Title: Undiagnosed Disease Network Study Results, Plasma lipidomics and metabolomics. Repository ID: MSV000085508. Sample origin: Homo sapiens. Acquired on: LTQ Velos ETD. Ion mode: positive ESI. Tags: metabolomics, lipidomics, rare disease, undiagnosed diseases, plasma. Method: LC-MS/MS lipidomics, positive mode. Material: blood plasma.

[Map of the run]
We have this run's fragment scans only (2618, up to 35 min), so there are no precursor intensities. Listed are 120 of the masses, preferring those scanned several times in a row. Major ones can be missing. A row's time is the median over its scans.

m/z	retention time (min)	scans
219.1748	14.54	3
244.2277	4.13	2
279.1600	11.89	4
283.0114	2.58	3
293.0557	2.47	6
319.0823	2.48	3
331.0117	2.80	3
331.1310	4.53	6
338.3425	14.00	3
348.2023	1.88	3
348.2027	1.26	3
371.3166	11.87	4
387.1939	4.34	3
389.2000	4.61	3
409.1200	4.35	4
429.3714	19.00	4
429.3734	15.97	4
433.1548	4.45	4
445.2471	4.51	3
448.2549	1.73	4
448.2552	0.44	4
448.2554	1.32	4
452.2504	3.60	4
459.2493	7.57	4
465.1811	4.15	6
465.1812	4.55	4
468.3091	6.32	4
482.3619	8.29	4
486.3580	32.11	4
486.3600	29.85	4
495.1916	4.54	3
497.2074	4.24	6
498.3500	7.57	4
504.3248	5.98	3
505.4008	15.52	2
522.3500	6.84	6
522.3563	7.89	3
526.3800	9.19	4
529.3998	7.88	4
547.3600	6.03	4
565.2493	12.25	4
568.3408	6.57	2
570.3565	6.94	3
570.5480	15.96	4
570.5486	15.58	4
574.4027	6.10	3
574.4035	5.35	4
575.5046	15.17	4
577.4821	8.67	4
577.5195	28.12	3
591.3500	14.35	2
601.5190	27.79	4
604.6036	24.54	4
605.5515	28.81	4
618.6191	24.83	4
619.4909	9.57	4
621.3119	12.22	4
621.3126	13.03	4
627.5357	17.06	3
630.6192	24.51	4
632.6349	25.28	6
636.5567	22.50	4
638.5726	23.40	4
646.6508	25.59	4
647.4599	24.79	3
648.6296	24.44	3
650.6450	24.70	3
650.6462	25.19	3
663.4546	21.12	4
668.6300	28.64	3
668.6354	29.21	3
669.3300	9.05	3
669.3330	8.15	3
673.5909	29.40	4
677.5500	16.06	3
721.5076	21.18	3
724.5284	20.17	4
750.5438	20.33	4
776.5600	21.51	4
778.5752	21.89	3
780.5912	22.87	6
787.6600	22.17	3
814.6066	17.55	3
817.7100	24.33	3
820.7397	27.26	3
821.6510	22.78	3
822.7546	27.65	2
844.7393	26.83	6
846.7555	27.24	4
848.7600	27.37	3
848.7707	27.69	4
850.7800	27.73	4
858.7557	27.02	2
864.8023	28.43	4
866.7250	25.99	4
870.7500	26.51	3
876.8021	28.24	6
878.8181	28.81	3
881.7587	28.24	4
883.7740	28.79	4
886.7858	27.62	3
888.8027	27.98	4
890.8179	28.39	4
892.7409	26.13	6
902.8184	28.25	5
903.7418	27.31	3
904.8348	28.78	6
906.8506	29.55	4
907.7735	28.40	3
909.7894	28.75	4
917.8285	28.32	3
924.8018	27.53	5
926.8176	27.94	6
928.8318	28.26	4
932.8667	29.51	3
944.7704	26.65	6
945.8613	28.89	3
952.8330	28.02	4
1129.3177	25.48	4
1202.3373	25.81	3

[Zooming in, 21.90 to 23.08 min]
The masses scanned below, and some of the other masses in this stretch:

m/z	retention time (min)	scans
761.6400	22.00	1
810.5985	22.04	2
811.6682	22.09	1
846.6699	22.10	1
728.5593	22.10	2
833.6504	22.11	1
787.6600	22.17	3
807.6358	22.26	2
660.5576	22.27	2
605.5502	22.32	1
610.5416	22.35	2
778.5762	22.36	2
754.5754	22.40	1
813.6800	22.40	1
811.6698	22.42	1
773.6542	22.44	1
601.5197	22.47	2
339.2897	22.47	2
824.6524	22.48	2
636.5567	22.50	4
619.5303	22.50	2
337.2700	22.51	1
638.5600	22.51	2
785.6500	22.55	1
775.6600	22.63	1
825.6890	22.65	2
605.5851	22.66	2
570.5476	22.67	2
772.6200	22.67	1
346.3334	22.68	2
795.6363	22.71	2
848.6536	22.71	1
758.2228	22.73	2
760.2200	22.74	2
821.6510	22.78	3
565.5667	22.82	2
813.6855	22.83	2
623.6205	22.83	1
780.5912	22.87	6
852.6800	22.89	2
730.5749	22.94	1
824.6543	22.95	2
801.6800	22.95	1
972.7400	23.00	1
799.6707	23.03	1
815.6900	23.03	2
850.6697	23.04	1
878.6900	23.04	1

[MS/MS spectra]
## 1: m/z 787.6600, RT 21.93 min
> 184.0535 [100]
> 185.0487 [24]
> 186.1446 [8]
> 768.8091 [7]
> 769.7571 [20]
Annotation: A weak lead: SM 40:2;O2, C45H89N2O6P, [M+H]+. What was isolated is the M+2 isotope of that ion.

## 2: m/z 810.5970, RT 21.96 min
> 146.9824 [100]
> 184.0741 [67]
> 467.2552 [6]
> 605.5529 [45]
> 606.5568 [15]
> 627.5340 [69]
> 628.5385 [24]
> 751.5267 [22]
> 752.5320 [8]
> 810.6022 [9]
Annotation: Best ion formula, uncertain: C44H86NNaO8P+. This scan alone may not settle the call.
Fragment ions:
810.6022 C44H86NNaO8P+ precursor
751.5267 C41H77NaO8P+ loss of C3H9N
605.5529 C39H73O4+
467.2552 C23H41NaO6P+
146.9824 C2H5NaO4P+

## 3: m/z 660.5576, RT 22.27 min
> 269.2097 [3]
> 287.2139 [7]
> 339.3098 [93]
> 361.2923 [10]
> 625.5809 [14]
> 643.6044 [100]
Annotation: Best ion formula, uncertain: C41H74NO5+. Some main peaks are unassigned, so the spectrum may be mixed.

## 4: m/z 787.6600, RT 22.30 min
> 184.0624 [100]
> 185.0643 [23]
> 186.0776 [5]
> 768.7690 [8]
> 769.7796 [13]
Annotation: Best ion formula, uncertain: C45H90N2O6P+. What was isolated is the M+2 isotope of that ion.

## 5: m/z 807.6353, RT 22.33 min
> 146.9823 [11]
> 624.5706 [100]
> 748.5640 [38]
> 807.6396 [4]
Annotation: A weak lead: SM 40:2;O2, C45H89N2O6P, [M+Na]+.
Fragment ions:
807.6396 C45H89N2NaO6P+ precursor
748.5640 C42H80NNaO6P+ loss of C3H9N
146.9823 C2H5NaO4P+

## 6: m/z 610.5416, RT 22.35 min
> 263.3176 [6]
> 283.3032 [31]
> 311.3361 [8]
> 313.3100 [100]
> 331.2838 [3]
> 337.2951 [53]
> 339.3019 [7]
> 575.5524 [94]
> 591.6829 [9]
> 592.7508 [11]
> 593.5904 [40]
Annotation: Best ion formula, uncertain: C37H72NO5+.

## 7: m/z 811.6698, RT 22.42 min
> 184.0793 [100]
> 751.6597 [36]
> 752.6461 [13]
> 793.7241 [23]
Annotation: Best ion formula, uncertain: C47H92N2O6P+. Some main peaks are unassigned, so the spectrum may be mixed.

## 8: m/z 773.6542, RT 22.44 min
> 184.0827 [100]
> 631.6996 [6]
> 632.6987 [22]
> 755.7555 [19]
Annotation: Best ion formula, uncertain: C44H90N2O6P+. This scan alone may not settle the call.

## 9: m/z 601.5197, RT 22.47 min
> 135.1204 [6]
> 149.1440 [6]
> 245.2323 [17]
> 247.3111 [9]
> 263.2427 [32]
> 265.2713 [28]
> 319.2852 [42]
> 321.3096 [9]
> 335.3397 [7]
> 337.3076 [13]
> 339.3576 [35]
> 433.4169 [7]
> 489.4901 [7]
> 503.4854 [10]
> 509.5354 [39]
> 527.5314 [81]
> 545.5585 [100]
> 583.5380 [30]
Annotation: Best ion formula, uncertain: C39H69O4+. Some main peaks are unassigned, so the spectrum may be mixed.

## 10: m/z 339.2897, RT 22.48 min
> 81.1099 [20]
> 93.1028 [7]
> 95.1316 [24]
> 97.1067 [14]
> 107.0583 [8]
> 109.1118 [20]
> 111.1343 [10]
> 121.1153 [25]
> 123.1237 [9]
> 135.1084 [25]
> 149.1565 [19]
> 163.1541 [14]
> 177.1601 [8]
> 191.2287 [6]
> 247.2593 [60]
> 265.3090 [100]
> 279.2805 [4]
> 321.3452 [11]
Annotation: Best ion formula, uncertain: C21H39O3+. This scan alone may not settle the call. Some main peaks are unassigned, so the spectrum may be mixed.

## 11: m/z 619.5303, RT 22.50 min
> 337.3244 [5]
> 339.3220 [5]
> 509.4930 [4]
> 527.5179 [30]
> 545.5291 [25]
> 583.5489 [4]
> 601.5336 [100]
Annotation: Best ion formula, uncertain: C39H71O5+. This scan alone may not settle the call. Some main peaks are unassigned, so the spectrum may be mixed.

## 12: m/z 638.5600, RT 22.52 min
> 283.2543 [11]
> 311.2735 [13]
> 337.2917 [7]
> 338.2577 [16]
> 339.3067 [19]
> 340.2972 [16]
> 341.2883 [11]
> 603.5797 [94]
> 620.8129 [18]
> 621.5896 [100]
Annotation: Reads as inorganic or metal-containing ion.

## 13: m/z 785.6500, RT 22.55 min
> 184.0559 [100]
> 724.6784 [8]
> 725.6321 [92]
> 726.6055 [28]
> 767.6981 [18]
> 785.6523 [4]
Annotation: Best ion formula, uncertain: C45H90N2O6P+.
Fragment ions:
785.6523 C45H90N2O6P+ precursor
725.6321 C43H86N2O4P+ loss of C2H4O2

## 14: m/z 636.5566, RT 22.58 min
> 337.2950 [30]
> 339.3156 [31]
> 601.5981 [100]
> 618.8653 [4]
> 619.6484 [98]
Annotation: Best ion formula, uncertain: C39H74NO5+. This scan alone may not settle the call. Some main peaks are unassigned, so the spectrum may be mixed.

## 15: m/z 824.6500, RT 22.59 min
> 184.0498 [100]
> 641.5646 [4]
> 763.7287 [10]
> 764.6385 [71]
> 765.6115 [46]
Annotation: Best ion formula, uncertain: C48H91NO7P+. This scan alone may not settle the call.

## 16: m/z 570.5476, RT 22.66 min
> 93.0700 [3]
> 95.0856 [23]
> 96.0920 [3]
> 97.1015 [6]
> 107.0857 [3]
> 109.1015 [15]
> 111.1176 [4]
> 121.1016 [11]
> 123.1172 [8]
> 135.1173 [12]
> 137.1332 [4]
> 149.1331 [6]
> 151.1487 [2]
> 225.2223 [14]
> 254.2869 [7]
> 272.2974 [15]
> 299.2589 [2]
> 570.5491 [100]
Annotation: Fragments with one fitting formula: 151.1487 C11H19+, 149.1331 C11H17+, 137.1332 C10H17+, 135.1173 C10H15+, 123.1172 C9H15+, 121.1016 C9H13+, 111.1176 C8H15+, 109.1015 C8H13+, 107.0857 C8H11+, 97.1015 C7H13+, 95.0856 C7H11+, 93.0700 C7H9+.

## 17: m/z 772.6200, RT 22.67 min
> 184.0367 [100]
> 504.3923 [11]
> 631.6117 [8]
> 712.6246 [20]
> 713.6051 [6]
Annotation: Probably PC O-36:2, C44H86NO7P, as [M+H]+.
Fragment ions:
184.0367 C4H11NO5P+

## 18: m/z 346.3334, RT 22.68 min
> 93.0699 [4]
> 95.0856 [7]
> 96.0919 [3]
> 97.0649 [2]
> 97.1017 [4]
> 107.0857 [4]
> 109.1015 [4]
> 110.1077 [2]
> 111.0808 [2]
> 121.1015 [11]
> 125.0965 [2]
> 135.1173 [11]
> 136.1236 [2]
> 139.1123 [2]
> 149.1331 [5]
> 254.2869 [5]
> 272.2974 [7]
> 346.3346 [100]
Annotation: Fragments with one fitting formula: 139.1123 C9H15O+, 135.1173 C10H15+, 125.0965 C8H13O+, 121.1015 C9H13+, 111.0808 C7H11O+, 109.1015 C8H13+, 107.0857 C8H11+, 97.1017 C7H13+, 95.0856 C7H11+, 93.0699 C7H9+. Formula candidates: C20H44NO3+ 0.23.

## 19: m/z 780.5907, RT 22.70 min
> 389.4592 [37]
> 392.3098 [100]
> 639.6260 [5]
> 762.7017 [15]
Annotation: Best ion formula, uncertain: C45H83NO7P+.

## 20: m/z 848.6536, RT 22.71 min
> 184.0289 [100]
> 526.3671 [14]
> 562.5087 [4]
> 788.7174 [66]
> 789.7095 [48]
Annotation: Composition C50H91NO7P+; not identified further. This scan alone may not settle the call.

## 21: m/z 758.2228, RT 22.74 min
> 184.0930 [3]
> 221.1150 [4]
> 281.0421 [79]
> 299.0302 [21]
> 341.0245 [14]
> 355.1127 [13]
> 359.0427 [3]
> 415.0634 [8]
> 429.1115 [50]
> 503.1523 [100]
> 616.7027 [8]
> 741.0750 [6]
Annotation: Reads as siloxane background ion. This scan alone may not settle the call.

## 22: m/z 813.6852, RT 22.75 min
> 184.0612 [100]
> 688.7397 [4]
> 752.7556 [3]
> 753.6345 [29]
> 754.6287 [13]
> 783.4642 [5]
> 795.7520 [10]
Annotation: Best ion formula, uncertain: C47H94N2O6P+. This scan alone may not settle the call.

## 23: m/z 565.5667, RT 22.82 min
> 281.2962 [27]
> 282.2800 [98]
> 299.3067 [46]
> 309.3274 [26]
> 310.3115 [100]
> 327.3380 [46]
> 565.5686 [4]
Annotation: Likely N-[2-(hexadecanoylamino)ethyl]octadecanamide, CCCCCCCCCCCCCCCCCC(=O)NCCNC(=O)CCCCCCCCCCCCCCC or a close isomer (C36H72N2O2, [M+H]+). Class: Fatty Acyls.
Fragment ions:
565.5686 C36H73N2O2+ precursor
327.3380 C20H43N2O+
310.3115 C20H40NO+
309.3274 C20H41N2+
299.3067 C18H39N2O+
282.2800 C18H36NO+
281.2962 C18H37N2+

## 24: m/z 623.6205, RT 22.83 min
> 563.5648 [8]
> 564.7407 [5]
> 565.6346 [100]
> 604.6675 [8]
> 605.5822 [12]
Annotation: Reads as inorganic or metal-containing ion.

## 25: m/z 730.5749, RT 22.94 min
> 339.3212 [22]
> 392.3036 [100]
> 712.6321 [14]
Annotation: Composition C41H81NO7P+; not identified further. This scan alone may not settle the call.

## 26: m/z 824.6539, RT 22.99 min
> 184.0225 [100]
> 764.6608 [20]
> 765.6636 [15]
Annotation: Best ion formula, uncertain: C48H91NO7P+. This scan alone may not settle the call.

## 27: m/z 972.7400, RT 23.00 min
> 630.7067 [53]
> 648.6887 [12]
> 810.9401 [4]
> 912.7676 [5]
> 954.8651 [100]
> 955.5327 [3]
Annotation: Best ion formula, uncertain: C54H102NO13+. This scan alone may not settle the call. Some main peaks are unassigned, so the spectrum may be mixed.

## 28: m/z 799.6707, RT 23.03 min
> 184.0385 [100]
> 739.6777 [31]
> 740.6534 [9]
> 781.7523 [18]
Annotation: Best ion formula, uncertain: C46H92N2O6P+. This scan alone may not settle the call.

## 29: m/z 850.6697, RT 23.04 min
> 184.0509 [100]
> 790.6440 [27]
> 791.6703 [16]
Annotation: Best ion formula, uncertain: C50H93NO7P+. This scan alone may not settle the call.
Fragment ions:
791.6703 C49H92O5P+ loss of CHNO2

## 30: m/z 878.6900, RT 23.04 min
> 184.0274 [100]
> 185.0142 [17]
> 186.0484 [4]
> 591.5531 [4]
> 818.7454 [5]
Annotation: Best ion formula, uncertain: C52H95NO7P+. What was isolated is the M+2 isotope of that ion.

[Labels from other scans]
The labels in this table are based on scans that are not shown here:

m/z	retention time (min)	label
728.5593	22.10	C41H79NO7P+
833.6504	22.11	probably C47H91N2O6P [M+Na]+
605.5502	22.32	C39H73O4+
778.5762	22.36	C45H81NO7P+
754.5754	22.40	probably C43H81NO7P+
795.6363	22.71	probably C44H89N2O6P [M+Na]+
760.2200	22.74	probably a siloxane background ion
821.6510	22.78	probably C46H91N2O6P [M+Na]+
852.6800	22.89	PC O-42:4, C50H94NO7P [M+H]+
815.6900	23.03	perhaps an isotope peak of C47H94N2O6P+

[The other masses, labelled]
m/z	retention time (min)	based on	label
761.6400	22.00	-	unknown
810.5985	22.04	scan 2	tentatively C44H86NNaO8P+
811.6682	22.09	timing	probably [M+H]+ of the molecule that gives 833.6504 (C47H91N2O6P)
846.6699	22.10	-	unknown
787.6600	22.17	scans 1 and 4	perhaps an isotope peak of C45H90N2O6P+
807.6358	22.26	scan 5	tentatively SM 40:2;O2, C45H89N2O6P [M+Na]+
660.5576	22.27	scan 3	tentatively C41H74NO5+ (the spectrum may be mixed)
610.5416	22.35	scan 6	tentatively C37H72NO5+
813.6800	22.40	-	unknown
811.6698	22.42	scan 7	tentatively C47H92N2O6P+ (the spectrum may be mixed)
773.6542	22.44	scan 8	tentatively C44H90N2O6P+
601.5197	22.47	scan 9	tentatively C39H69O4+ (the spectrum may be mixed)
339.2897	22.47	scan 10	tentatively C21H39O3+ (the spectrum may be mixed)
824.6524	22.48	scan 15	tentatively C48H91NO7P+
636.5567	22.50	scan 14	tentatively C39H74NO5+ (the spectrum may be mixed)
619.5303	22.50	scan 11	tentatively C39H71O5+ (the spectrum may be mixed)
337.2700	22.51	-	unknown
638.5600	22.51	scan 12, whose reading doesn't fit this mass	unknown
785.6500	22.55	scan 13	tentatively C45H90N2O6P+
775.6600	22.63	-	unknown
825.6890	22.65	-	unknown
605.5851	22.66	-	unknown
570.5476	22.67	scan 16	unknown
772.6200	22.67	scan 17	likely PC O-36:2, C44H86NO7P [M+H]+
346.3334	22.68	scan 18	unknown
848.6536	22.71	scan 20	probably C50H91NO7P+
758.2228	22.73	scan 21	probably a siloxane background ion
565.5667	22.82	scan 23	likely N-[2-(hexadecanoylamino)ethyl]octadecanamide or an isomer, C36H72N2O2 [M+H]+, usually a lab contaminant
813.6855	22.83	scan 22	tentatively C47H94N2O6P+
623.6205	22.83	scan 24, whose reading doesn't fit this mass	unknown
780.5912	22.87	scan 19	tentatively C45H83NO7P+
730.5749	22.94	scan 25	probably C41H81NO7P+
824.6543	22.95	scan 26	tentatively C48H91NO7P+
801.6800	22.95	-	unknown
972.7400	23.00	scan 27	tentatively C54H102NO13+ (the spectrum may be mixed)
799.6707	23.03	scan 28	tentatively C46H92N2O6P+
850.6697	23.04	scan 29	tentatively C50H93NO7P+
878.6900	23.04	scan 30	perhaps an isotope peak of C52H95NO7P+

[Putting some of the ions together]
- At 22.11 min, 2 masses probably come from one molecule, C47H91N2O6P: 833.6504 [M+Na]+ and 811.6682 [M+H]+.